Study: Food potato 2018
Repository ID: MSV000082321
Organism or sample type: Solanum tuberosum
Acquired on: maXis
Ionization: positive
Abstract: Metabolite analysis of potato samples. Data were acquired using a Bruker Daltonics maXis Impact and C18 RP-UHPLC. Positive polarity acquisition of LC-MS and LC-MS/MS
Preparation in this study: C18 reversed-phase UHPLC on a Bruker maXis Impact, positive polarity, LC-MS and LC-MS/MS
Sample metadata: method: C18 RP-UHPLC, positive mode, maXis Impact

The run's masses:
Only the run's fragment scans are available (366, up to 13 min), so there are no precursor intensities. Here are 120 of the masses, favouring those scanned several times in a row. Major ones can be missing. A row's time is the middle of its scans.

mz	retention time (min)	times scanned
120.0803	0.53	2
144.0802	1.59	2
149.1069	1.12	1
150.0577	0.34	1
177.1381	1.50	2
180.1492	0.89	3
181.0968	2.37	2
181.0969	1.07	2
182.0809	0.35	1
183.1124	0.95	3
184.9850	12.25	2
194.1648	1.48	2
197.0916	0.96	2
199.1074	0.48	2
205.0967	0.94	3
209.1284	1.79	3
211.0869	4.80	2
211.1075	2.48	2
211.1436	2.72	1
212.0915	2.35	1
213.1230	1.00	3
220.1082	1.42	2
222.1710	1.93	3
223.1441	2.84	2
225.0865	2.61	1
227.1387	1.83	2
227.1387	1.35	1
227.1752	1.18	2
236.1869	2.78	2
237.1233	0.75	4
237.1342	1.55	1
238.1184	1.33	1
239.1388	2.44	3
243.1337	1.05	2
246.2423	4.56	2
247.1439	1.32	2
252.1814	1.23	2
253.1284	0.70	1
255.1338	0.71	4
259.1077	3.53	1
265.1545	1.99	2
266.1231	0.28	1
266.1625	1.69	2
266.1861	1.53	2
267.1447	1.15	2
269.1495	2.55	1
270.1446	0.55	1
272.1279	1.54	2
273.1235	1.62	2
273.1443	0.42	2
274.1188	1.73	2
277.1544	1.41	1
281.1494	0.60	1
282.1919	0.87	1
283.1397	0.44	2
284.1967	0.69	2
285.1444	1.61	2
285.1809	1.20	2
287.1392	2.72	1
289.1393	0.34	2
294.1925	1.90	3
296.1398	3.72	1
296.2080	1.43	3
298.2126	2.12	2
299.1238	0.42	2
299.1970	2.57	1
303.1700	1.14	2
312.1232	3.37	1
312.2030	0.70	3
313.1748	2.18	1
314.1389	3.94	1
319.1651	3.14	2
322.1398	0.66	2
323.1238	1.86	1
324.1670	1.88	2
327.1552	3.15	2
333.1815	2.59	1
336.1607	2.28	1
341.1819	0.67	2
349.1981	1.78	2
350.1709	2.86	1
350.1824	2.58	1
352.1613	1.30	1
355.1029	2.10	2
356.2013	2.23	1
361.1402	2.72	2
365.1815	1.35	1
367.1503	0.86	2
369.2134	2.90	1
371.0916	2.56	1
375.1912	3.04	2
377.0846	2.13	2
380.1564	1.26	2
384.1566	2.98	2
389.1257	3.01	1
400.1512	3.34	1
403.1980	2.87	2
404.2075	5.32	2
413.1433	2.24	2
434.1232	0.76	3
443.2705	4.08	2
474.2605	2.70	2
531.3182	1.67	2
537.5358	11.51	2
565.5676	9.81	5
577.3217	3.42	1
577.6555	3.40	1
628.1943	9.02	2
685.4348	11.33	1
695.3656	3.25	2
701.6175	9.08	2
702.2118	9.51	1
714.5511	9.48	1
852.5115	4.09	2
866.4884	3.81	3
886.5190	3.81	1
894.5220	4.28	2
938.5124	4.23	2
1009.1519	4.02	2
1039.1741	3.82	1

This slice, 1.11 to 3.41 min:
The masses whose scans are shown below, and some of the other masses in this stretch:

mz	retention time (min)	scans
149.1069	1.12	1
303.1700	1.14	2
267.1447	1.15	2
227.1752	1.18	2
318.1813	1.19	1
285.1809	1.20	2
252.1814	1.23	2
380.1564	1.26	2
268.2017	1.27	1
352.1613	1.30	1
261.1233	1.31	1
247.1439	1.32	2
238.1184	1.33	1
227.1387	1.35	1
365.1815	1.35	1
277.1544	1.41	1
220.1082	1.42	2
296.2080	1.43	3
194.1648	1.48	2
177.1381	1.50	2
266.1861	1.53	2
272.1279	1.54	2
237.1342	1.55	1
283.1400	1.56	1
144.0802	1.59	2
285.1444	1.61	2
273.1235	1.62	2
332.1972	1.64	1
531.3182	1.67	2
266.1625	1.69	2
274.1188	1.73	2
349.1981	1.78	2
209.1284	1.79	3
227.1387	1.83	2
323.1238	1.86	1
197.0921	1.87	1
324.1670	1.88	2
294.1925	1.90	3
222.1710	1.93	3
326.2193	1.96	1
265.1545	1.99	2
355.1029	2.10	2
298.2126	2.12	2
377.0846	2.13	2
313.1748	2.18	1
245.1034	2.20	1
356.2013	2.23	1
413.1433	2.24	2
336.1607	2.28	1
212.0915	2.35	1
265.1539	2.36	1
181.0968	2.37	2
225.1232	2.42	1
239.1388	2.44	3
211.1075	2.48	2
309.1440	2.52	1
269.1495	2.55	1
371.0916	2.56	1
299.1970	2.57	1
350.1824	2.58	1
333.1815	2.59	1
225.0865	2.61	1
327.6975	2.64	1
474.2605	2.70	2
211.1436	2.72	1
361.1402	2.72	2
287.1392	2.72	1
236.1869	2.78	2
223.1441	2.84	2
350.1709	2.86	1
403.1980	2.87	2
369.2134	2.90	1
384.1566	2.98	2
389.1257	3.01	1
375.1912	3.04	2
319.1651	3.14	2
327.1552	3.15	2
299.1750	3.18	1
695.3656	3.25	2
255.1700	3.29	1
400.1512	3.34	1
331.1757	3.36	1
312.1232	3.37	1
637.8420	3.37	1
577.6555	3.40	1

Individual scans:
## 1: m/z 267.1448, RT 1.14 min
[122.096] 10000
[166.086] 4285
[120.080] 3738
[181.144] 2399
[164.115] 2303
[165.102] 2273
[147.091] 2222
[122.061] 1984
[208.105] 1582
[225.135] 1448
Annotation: Ion C12H19N4O3+, likely [M+H]+ of C12H18N4O3; structure open. Estimated probability 0.77.
Assigned peaks:
- 225.135: C10H17N4O2+ (C2H2O lost)
- 181.144: C9H17N4+ (C3H2O3 lost)
- 166.086: C9H12NO2+
- 165.102: C9H13N2O+
- 147.091: C9H11N2+
- 122.096: C8H12N+
- 120.080: C8H10N+

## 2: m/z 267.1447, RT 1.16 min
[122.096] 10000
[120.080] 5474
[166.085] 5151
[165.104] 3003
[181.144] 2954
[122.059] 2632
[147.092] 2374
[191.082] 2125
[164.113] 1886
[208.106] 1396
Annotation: Ion C12H19N4O3+, likely [M+H]+ of C12H18N4O3; structure open. Estimated probability 0.76.
Assigned peaks:
- 208.106: C10H14N3O2+ (C2H5NO lost)
- 191.082: C10H11N2O2+ (C2H8N2O lost)
- 181.144: C9H17N4+ (C3H2O3 lost)
- 147.092: C9H11N2+
- 122.096: C8H12N+
- 122.059: C7H8NO+
- 120.080: C8H10N+

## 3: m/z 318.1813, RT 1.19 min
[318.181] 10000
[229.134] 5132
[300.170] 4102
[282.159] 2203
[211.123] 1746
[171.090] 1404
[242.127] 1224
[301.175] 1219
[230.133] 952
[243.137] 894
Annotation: Ion C17H24N3O3+, likely [M+H]+ of C17H23N3O3; structure open. Estimated probability 0.85.
Assigned peaks:
- 318.181: C17H24N3O3+ (precursor)
- 300.170: C17H22N3O2+ (H2O lost)
- 282.159: C17H20N3O+ (2 H2O lost)
- 243.137: C16H19O2+ (CH5N3O lost)
- 242.127: C14H16N3O+ (C3H8O2 lost)
- 229.134: C14H17N2O+ (C3H7NO2 lost)
- 211.123: C14H15N2+
- 171.090: C11H11N2+

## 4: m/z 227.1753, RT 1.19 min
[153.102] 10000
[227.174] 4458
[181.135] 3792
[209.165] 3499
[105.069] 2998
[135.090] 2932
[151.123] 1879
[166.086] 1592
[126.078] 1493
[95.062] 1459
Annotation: Ion C12H23N2O2+, likely [M+H]+ of C12H22N2O2; structure open. Estimated probability 0.94.
Assigned peaks:
- 227.174: C12H23N2O2+ (precursor)
- 209.165: C12H21N2O+ (H2O lost)
- 153.102: C8H13N2O+ (C4H10O lost)
- 151.123: C9H15N2+ (C3H8O2 lost)
- 105.069: C8H9+

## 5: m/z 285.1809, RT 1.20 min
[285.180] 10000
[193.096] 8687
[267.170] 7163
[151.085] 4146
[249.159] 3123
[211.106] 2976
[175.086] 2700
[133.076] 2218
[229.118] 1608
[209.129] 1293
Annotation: Tentative composition C14H25N2O4+. Estimated probability 0.70.
Assigned peaks:
- 285.180: C14H25N2O4+ (precursor)
- 267.170: C14H23N2O3+ (H2O lost)
- 249.159: C14H21N2O2+ (2 H2O lost)
- 229.118: C10H17N2O4+ (C4H8 lost)
- 211.106: C10H15N2O3+ (C4H10O lost)
- 209.129: C11H17N2O2+ (C3H8O2 lost)
- 151.085: C8H11N2O+
- 133.076: C8H9N2+

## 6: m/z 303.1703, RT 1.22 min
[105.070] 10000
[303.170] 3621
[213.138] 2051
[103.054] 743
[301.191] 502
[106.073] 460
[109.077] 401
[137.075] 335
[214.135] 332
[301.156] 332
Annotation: Tentative composition C17H23N2O3+. Estimated probability 0.64.
Assigned peaks:
- 303.170: C17H23N2O3+ (precursor)
- 213.138: C14H17N2+ (C3H6O3 lost)
- 109.077: C6H9N2+
- 105.070: C8H9+
- 103.054: C8H7+

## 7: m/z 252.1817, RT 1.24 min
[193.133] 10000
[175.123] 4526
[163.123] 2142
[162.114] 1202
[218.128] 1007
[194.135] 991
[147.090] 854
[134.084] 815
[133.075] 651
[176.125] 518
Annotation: Ion C12H22N5O+, likely [M+H]+ of C12H21N5O; structure open. Estimated probability 0.93.
Assigned peaks:
- 193.133: C11H17N2O+ (CH5N3 lost)
- 175.123: C11H15N2+ (CH7N3O lost)
- 163.123: C10H15N2+ (C2H7N3O lost)
- 162.114: C10H14N2+•
- 133.075: C8H9N2+

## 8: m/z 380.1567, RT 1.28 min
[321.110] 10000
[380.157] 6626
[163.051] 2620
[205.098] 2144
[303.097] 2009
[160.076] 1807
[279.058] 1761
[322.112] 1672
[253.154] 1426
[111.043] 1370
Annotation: Ion C16H22N5O6+, likely [M+H]+ of C16H21N5O6; structure open.

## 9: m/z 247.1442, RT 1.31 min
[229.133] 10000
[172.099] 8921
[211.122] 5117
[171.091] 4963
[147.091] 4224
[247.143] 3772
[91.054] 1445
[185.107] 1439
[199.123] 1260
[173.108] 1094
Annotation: Ion formula C14H19N2O2+; adduct and structure open. Estimated probability 0.99.
Assigned peaks:
- 247.143: C14H19N2O2+ (precursor)
- 229.133: C14H17N2O+ (H2O lost)
- 211.122: C14H15N2+ (2 H2O lost)
- 199.123: C13H15N2+ (CH4O2 lost)
- 185.107: C12H13N2+ (C2H6O2 lost)
- 172.099: C11H12N2+•
- 171.091: C11H11N2+ (C3H8O2 lost)
- 147.091: C9H11N2+
- 91.054: C7H7+

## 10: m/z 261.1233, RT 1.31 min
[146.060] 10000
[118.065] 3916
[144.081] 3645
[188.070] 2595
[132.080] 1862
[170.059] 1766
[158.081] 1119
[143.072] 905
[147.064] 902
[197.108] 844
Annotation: Ion C14H17N2O3+, likely [M+H]+ of C14H16N2O3; structure open. Estimated probability 0.97. Likely class: Indoles and derivatives.
Chance of each structure for C14H16N2O3 [M+H]+:
- 3-(1H-indol-3-yl)-2-(2-oxopropylamino)propanoic acid, CC(=O)CNC(Cc1c[nH]c2ccccc12)C(=O)O 0.44
- CC(C=O)NC(Cc1c[nH]c2ccccc12)C(=O)O 0.04
- something else 0.52
Assigned peaks:
- 197.108: C13H13N2+ (CH2O2 + H2O lost)
- 188.070: C11H10NO2+ (C3H7NO lost)
- 170.059: C11H8NO+ (C3H9NO2 lost)
- 158.081: C7H12NO3+
- 146.060: C9H8NO+
- 144.081: C10H10N+
- 132.080: C9H10N+
- 118.065: C8H8N+

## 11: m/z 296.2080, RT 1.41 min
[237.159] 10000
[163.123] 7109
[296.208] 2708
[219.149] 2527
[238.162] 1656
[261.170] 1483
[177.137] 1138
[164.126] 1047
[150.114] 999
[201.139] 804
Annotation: Mass differences fit H2O + NH3 to 261.170.

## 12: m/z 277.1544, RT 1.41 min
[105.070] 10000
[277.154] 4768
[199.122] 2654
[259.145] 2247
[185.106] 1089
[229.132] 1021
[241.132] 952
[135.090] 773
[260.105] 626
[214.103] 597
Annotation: Ion formula C15H21N2O3+; adduct and structure open. Estimated probability 0.96.
Assigned peaks:
- 277.154: C15H21N2O3+ (precursor)
- 259.145: C15H19N2O2+ (H2O lost)
- 241.132: C15H17N2O+ (2 H2O lost)
- 229.132: C14H17N2O+ (CH4O2 lost)
- 199.122: C13H15N2+ (C2H6O3 lost)
- 185.106: C12H13N2+ (C3H8O3 lost)
- 105.070: C8H9+

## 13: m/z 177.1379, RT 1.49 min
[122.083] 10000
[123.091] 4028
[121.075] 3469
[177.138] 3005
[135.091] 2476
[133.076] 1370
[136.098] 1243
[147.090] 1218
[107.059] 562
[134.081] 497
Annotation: Ion formula C11H17N2+; adduct and structure open. Estimated probability 1.00.
Assigned peaks:
- 177.138: C11H17N2+ (precursor)
- 147.090: C9H11N2+ (C2H6 lost)
- 136.098: C8H12N2+•
- 135.091: C8H11N2+ (C3H6 lost)
- 133.076: C8H9N2+ (C3H8 lost)
- 123.091: C7H11N2+ (C4H6 lost)
- 122.083: C7H10N2+•
- 121.075: C7H9N2+ (C4H8 lost)
- 107.059: C6H7N2+ (C5H10 lost)

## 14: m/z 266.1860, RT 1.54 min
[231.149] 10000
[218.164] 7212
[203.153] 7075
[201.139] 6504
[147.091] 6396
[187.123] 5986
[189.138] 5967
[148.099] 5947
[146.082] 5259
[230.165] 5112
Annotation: Tentative composition C14H24N3O2+. Estimated probability 0.56.
Assigned peaks:
- 231.149: C14H19N2O+ (H2O + NH3 lost)
- 230.165: C14H20N3+ (2 H2O lost)
- 218.164: C13H20N3+ (CH4O2 lost)
- 203.153: C13H19N2+ (CH5NO2 lost)
- 201.139: C13H17N2+
- 189.138: C12H17N2+ (C2H7NO2 lost)
- 187.123: C12H15N2+
- 148.099: C9H12N2+•
- 147.091: C9H11N2+
- 146.082: C9H10N2+•

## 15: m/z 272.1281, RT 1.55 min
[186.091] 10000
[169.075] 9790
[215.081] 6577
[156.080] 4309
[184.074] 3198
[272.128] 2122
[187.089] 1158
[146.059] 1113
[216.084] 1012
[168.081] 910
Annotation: Low-mass fragments fit 156.080 C11H10N+.

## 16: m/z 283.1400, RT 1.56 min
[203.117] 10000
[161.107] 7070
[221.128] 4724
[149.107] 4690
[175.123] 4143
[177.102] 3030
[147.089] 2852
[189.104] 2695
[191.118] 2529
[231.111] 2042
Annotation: Low-mass fragments fit 161.107 C10H13N2+. Candidate ion formulas, none certain: C12H19N4O4+ 0.15.

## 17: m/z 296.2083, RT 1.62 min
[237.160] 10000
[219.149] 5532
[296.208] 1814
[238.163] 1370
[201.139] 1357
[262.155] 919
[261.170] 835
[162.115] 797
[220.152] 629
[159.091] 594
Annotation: Tentative composition C14H26N5O2+. Estimated probability 0.51.
Assigned peaks:
- 296.208: C14H26N5O2+ (precursor)
- 261.170: C14H21N4O+ (H2O + NH3 lost)
- 237.160: C13H21N2O2+ (CH5N3 lost)
- 219.149: C13H19N2O+ (CH7N3O lost)
- 201.139: C13H17N2+
- 159.091: C10H11N2+

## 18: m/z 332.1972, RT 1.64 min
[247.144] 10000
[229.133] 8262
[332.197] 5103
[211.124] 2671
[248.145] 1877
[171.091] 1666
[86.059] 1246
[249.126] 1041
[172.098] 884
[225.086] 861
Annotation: Tentative composition C18H26N3O3+. Estimated probability 0.71.
Chance of each structure for C18H25N3O3 [M+H]+:
- CC(C)NC(=O)OC1C(=O)N(Cc2ccccc2)C2CN(C)CC12 0.39
- CC(C)NC(=O)N1CCC2(CC1)CC(=O)N(Cc1ccccc1)O2 0.12
- something else 0.49
Assigned peaks:
- 332.197: C18H26N3O3+ (precursor)
- 247.144: C14H19N2O2+ (C4H7NO lost)
- 229.133: C14H17N2O+
- 211.124: C14H15N2+
- 171.091: C11H11N2+
- 86.059: C4H8NO+

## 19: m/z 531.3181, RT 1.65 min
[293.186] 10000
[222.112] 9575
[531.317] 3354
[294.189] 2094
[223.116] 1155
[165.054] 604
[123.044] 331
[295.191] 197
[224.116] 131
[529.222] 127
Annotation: Likely Kukoamine A, O=C(CCc1ccc(O)c(O)c1)NCCCNCCCCNCCCNC(=O)CCc1ccc(O)c(O)c1 (C28H42N4O6, [M+H]+). Estimated probability 0.80. Likely class: Phenols.
Chance of each structure for C28H42N4O6 [M+H]+:
- Kukoamine A, O=C(CCc1ccc(O)c(O)c1)NCCCNCCCCNCCCNC(=O)CCc1ccc(O)c(O)c1 0.80
- Kukoamine B, NCCCN(CCCCNCCCNC(=O)CCc1ccc(O)c(O)c1)C(=O)CCc1ccc(O)c(O)c1 0.14
- something else 0.06
Assigned peaks:
- 531.317: C28H43N4O6+ (precursor)
- 293.186: C16H25N2O3+ (*CCCCNCCCNC(=O)CCc1ccc(O)c(O)c1)
- 222.112: C12H16NO3+ (*CCCNC(=O)CCc1ccc(O)c(O)c1)
- 165.054: C9H9O3+ (*C(=O)CCc1ccc(O)c(O)c1)

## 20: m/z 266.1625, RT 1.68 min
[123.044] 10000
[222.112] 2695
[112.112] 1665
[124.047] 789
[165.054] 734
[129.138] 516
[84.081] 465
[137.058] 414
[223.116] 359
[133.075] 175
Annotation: Low-mass fragments fit 129.138 C7H17N2+, 112.112 C7H14N+. Candidate ion formulas, none certain: C12H20N5O2+ 0.09.

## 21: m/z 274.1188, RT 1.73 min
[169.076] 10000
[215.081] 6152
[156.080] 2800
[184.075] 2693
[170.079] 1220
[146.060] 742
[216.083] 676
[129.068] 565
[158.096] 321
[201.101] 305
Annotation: Ion C14H16N3O3+, likely [M+H]+ of C14H15N3O3; structure open. Estimated probability 0.89.
Chance of each structure for C14H15N3O3 [M+H]+:
- NC(=O)CC1NC(C(=O)O)Cc2c1[nH]c1ccccc21 (in silico) 0.20
- something else 0.80
Assigned peaks:
- 215.081: C12H11N2O2+ (C2H5NO lost)
- 184.075: C12H10NO+ (C2H6N2O2 lost)
- 169.076: C11H9N2+
- 156.080: C11H10N+
- 146.060: C9H8NO+

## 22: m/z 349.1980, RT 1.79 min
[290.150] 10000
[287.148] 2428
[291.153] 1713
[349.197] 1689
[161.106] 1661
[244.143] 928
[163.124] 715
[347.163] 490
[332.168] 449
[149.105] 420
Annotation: No confident match or formula.

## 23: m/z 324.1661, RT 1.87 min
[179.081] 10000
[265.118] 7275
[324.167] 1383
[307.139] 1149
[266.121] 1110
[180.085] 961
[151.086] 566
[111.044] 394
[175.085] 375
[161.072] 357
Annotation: Mass differences fit NH3 to 307.139.

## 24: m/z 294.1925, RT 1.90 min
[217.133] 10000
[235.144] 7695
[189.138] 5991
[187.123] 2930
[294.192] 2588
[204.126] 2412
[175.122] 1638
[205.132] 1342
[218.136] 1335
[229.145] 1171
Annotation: Ion C14H24N5O2+, likely [M+H]+ of C14H23N5O2; structure open. This scan alone may not settle the call. Estimated probability 0.82.
Assigned peaks:
- 294.192: C14H24N5O2+ (precursor)
- 235.144: C13H19N2O2+ (CH5N3 lost)
- 229.145: C13H17N4+
- 217.133: C13H17N2O+ (CH7N3O lost)
- 204.126: C12H16N2O+•
- 189.138: C12H17N2+
- 187.123: C12H15N2+
- 175.122: C11H15N2+

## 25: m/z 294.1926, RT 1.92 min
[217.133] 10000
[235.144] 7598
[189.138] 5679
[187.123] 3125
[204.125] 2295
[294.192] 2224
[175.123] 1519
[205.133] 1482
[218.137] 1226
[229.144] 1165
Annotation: Ion C14H24N5O2+, likely [M+H]+ of C14H23N5O2; structure open. This scan alone may not settle the call. Estimated probability 0.85.
Assigned peaks:
- 294.192: C14H24N5O2+ (precursor)
- 235.144: C13H19N2O2+ (CH5N3 lost)
- 229.144: C13H17N4+
- 217.133: C13H17N2O+ (CH7N3O lost)
- 205.133: C12H17N2O+ (C2H7N3O lost)
- 204.125: C12H16N2O+•
- 189.138: C12H17N2+
- 187.123: C12H15N2+
- 175.123: C11H15N2+

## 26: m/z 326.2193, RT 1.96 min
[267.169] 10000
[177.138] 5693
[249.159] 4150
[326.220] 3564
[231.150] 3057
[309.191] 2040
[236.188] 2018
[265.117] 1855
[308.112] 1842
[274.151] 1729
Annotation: Mass differences fit NH3 to 309.191. Candidate ion formulas, none certain: C18H29N3NaO+ 0.09.

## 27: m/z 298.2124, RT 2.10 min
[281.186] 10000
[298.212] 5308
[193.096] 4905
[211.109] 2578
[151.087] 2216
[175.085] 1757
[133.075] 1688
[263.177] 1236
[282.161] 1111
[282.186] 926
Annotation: Tentative composition C15H28N3O3+. This scan alone may not settle the call. Estimated probability 0.72.
Assigned peaks:
- 298.212: C15H28N3O3+ (precursor)
- 281.186: C15H25N2O3+ (NH3 lost)
- 151.087: C8H11N2O+
- 133.075: C8H9N2+

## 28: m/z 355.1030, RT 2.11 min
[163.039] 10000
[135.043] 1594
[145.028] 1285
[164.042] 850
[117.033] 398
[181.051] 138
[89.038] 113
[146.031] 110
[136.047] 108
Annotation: Level 2: Chlorogenic Acid | C16H18O9 | [M+H]+ | O=C(C=Cc1ccc(O)c(O)c1)OC1CC(O)(C(=O)O)CC(O)C1O Could also be Cryptochlorogenic acid (O=C(C=Cc1ccc(O)c(O)c1)OC1C(O)CC(O)(C(=O)O)CC1O). (Organic oxygen compounds > Organooxygen compounds).
Assigned peaks:
- 163.039: C9H7O3+
- 145.028: C9H5O2+
- 135.043: C8H7O2+
- 117.033: C8H5O+

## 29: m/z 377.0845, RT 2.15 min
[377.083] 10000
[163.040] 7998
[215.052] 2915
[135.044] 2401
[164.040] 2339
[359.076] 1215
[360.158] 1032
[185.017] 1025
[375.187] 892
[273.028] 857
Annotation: Appears at about the same time as scan 28, and together they fit one molecule, C16H18O9, as [M+H]+ there and [M+Na]+ here. [M+Na]+ of C16H18O9; best candidate, uncertain: Chlorogenic Acid, O=C(C=Cc1ccc(O)c(O)c1)OC1CC(O)(C(=O)O)CC(O)C1O. Estimated probability 0.54.
Chance of each structure for C16H18O9 [M+Na]+:
- Chlorogenic Acid, O=C(C=Cc1ccc(O)c(O)c1)OC1CC(O)(C(=O)O)CC(O)C1O 0.54
- Cryptochlorogenic acid, O=C(C=Cc1ccc(O)c(O)c1)OC1C(O)CC(O)(C(=O)O)CC1O 0.13
- 1-Caffeoylquinic acid, O=C(C=Cc1ccc(O)c(O)c1)OC1(C(=O)O)CC(O)C(O)C(O)C1 0.05
- something else 0.28
Assigned peaks:
- 377.083: C16H18NaO9+ (precursor)
- 215.052: C7H12NaO6+
- 163.040: C9H7O3+
- 135.044: C8H7O2+

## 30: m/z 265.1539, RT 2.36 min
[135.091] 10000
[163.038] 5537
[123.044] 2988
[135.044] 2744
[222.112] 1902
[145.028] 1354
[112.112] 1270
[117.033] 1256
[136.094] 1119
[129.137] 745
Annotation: Ion C14H21N2O3+, likely [M+H]+ of C14H20N2O3; structure open. Estimated probability 0.82.
Chance of each structure for C14H20N2O3 [M+H]+:
- N-(5-aminopentyl)-3-(3,4-dihydroxyphenyl)prop-2-enamide, NCCCCCNC(=O)C=Cc1ccc(O)c(O)c1 (in silico) 0.09
- COc1ccc(C=CC(=O)NCCCCN)cc1O 0.03
- something else 0.88
Assigned peaks:
- 222.112: C12H16NO3+ (C2H5N lost)
- 163.038: C9H7O3+
- 145.028: C9H5O2+
- 135.091: C8H11N2+
- 135.044: C8H7O2+
- 129.137: C7H17N2+
- 123.044: C7H7O2+
- 117.033: C8H5O+
- 112.112: C7H14N+

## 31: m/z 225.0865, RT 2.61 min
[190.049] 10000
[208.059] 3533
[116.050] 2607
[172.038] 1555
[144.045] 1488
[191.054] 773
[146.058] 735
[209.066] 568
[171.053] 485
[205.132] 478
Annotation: Ion formula C10H13N2O4+; adduct and structure open. Estimated probability 1.00.
Assigned peaks:
- 208.059: C10H10NO4+ (NH3 lost)
- 190.049: C10H8NO3+ (H2O + NH3 lost)
- 172.038: C10H6NO2+ (2 H2O + NH3 lost)
- 146.058: C9H8NO+ (CH5NO3 lost)
- 144.045: C9H6NO+
- 116.050: C8H6N+

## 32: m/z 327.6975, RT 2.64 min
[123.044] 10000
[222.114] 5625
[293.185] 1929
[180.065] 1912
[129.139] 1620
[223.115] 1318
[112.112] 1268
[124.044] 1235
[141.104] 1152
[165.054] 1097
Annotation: Low-mass fragments fit 112.112 C7H14N+.

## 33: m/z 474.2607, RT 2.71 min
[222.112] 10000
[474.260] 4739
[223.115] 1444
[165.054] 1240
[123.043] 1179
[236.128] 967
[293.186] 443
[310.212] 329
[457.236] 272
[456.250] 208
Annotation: Likely Di-dihydrocaffeoyl spermidine, O=C(CCc1ccc(O)c(O)c1)NCCCCNCCCNC(=O)CCc1ccc(O)c(O)c1 (C25H35N3O6, [M+H]+). Estimated probability 0.80. Likely class: Phenols.
Chance of each structure for C25H35N3O6 [M+H]+:
- Di-dihydrocaffeoyl spermidine, O=C(CCc1ccc(O)c(O)c1)NCCCCNCCCNC(=O)CCc1ccc(O)c(O)c1 0.80
- NCCCCN(CCCNC(=O)CCc1ccc(O)c(O)c1)C(=O)CCc1ccc(O)c(O)c1 0.06
- NCCCNCCCCN(C(=O)CCc1ccc(O)c(O)c1)C(=O)CCc1ccc(O)c(O)c1 0.03
- NCCCN(CCCCNC(=O)CCc1ccc(O)c(O)c1)C(=O)CCc1ccc(O)c(O)c1 0.03
- something else 0.08
Assigned peaks:
- 474.260: C25H36N3O6+ (precursor)
- 293.186: C16H25N2O3+
- 236.128: C13H18NO3+ (*CCCCNC(=O)CCc1ccc(O)c(O)c1)
- 222.112: C12H16NO3+ (*CCCNC(=O)CCc1ccc(O)c(O)c1)
- 165.054: C9H9O3+ (*C(=O)CCc1ccc(O)c(O)c1)
- 123.043: C7H7O2+ (*Cc1ccc(O)c(O)c1)

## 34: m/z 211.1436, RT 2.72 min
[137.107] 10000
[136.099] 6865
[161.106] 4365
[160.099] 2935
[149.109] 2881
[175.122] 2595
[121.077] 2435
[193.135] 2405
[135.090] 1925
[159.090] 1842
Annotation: Ion formula C11H19N2O2+; adduct and structure open. Estimated probability 1.00. Likely class: Diazines.
Assigned peaks:
- 175.122: C11H15N2+ (2 H2O lost)
- 161.106: C10H13N2+
- 160.099: C10H12N2+•
- 159.090: C10H11N2+
- 137.107: C8H13N2+ (C3H6O2 lost)
- 136.099: C8H12N2+•
- 135.090: C8H11N2+ (C3H8O2 lost)
- 121.077: C7H9N2+ (C4H10O2 lost)

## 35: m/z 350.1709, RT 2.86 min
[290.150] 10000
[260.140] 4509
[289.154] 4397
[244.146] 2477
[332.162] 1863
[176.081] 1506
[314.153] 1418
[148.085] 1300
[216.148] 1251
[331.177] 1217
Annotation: Ion C17H24N3O5+, likely [M+H]+ of C17H23N3O5; structure open. Estimated probability 0.90.
Assigned peaks:
- 290.150: C15H20N3O3+ (C2H4O2 lost)
- 289.154: C16H21N2O3+ (CH3NO2 lost)
- 244.146: C16H20O2+•
- 216.148: C13H18N3+
- 176.081: C9H10N3O+
- 148.085: C8H10N3+

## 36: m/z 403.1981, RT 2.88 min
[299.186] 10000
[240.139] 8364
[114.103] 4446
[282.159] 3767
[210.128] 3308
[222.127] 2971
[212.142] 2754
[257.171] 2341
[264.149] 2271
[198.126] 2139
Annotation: Candidate ion formulas, none certain: C20H27N4O5+ 0.27.

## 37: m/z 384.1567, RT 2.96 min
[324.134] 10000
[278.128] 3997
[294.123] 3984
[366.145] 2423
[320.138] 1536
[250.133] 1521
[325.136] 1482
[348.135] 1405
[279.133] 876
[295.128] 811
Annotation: Tentative composition C20H22N3O5+. Estimated probability 0.59.
Assigned peaks:
- 366.145: C20H20N3O4+ (H2O lost)
- 348.135: C20H18N3O3+ (2 H2O lost)
- 320.138: C19H18N3O2+ (CH2O2 + H2O lost)
- 294.123: C17H16N3O2+ (C3H6O3 lost)
- 278.128: C17H16N3O+
- 250.133: C16H16N3+

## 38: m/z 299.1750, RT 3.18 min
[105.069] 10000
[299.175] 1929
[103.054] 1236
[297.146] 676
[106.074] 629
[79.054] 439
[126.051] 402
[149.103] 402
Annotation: Tentative composition C18H23N2O2+. Estimated probability 0.57.
Assigned peaks:
- 299.175: C18H23N2O2+ (precursor)
- 105.069: C8H9+
- 103.054: C8H7+
- 79.054: C6H7+

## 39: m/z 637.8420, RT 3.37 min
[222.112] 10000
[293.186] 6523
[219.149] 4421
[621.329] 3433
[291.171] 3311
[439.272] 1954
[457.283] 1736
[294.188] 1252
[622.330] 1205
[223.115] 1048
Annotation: Unassigned.

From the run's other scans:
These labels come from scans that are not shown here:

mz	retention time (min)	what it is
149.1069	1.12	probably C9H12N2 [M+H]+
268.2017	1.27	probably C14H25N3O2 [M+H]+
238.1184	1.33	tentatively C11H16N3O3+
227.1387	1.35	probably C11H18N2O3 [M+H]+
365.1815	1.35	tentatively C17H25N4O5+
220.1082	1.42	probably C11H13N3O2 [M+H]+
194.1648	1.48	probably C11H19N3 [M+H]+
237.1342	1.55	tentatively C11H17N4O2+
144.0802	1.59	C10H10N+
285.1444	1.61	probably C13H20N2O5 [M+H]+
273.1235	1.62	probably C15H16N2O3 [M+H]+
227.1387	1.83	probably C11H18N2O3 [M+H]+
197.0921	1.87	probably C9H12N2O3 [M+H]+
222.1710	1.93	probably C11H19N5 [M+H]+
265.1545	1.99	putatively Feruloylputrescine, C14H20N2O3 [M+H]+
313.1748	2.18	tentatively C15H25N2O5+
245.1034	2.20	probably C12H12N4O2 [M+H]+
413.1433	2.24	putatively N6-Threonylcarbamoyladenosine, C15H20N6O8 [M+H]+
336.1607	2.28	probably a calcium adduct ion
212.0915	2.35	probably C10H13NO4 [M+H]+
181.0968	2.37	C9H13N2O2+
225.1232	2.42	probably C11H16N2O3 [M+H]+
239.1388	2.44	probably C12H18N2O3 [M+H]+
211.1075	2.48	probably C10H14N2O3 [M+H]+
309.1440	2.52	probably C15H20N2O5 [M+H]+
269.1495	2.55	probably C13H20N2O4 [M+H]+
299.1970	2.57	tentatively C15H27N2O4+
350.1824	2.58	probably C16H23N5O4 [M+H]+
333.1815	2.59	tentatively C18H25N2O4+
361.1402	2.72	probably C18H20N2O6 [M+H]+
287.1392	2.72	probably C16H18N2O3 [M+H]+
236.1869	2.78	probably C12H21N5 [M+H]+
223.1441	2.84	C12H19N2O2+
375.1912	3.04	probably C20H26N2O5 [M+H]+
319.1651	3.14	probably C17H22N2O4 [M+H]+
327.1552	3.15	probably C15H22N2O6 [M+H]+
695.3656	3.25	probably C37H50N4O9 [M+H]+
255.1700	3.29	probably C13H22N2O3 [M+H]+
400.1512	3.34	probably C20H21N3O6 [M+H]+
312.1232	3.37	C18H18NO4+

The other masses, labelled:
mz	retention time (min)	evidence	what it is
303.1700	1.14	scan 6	tentatively C17H23N2O3+
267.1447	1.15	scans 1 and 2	probably C12H18N4O3 [M+H]+
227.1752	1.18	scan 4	probably C12H22N2O2 [M+H]+
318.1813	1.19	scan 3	probably C17H23N3O3 [M+H]+
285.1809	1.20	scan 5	tentatively C14H25N2O4+
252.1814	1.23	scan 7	probably C12H21N5O [M+H]+
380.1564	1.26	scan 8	probably C16H21N5O6 [M+H]+
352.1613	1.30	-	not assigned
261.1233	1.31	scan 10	probably C14H16N2O3 [M+H]+
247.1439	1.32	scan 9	C14H19N2O2+
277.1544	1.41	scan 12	C15H21N2O3+
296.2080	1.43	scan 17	tentatively C14H26N5O2+
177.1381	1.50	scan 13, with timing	probably [M+H-NH3]+ of the molecule that gives 194.1648 (C11H19N3)
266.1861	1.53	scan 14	tentatively C14H24N3O2+
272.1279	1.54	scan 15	not assigned
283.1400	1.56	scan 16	not assigned
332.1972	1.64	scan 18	tentatively C18H26N3O3+
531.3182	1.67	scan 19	likely Kukoamine A, C28H42N4O6 [M+H]+
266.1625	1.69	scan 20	not assigned
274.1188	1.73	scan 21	probably C14H15N3O3 [M+H]+
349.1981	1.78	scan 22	not assigned
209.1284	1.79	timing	probably [M+H-H2O]+ of the molecule that gives 227.1387 (C11H18N2O3)
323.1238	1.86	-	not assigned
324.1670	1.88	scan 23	not assigned
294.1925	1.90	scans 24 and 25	probably C14H23N5O2 [M+H]+
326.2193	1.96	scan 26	not assigned
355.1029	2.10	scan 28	putatively Chlorogenic Acid or an isomer, C16H18O9 [M+H]+
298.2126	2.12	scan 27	tentatively C15H28N3O3+
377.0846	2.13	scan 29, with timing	probably [M+Na]+ of the molecule that gives 355.1029 (putatively Chlorogenic Acid or an isomer)
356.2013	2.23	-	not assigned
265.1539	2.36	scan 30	probably C14H20N2O3 [M+H]+
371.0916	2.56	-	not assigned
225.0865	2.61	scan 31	C10H13N2O4+
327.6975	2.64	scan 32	not assigned
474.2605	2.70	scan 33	likely Di-dihydrocaffeoyl spermidine, C25H35N3O6 [M+H]+
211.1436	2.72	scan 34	C11H19N2O2+
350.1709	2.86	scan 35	probably C17H23N3O5 [M+H]+
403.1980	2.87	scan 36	not assigned
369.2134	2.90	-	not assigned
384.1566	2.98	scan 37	tentatively C20H22N3O5+
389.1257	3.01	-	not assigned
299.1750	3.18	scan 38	tentatively C18H23N2O2+
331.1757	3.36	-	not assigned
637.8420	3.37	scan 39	not assigned
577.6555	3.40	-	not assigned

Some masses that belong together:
- At 1.48 min, 2 masses probably come from one molecule, C11H19N3: 194.1648 [M+H]+ and 177.1381 [M+H-NH3]+.
- At 1.83 min, 2 masses probably come from one molecule, C11H18N2O3: 227.1387 [M+H]+ and 209.1284 [M+H-H2O]+.
- At 2.10 min, 2 masses probably come from one molecule, putatively Chlorogenic Acid or an isomer (C16H18O9): 355.1029 [M+H]+ and 377.0846 [M+Na]+.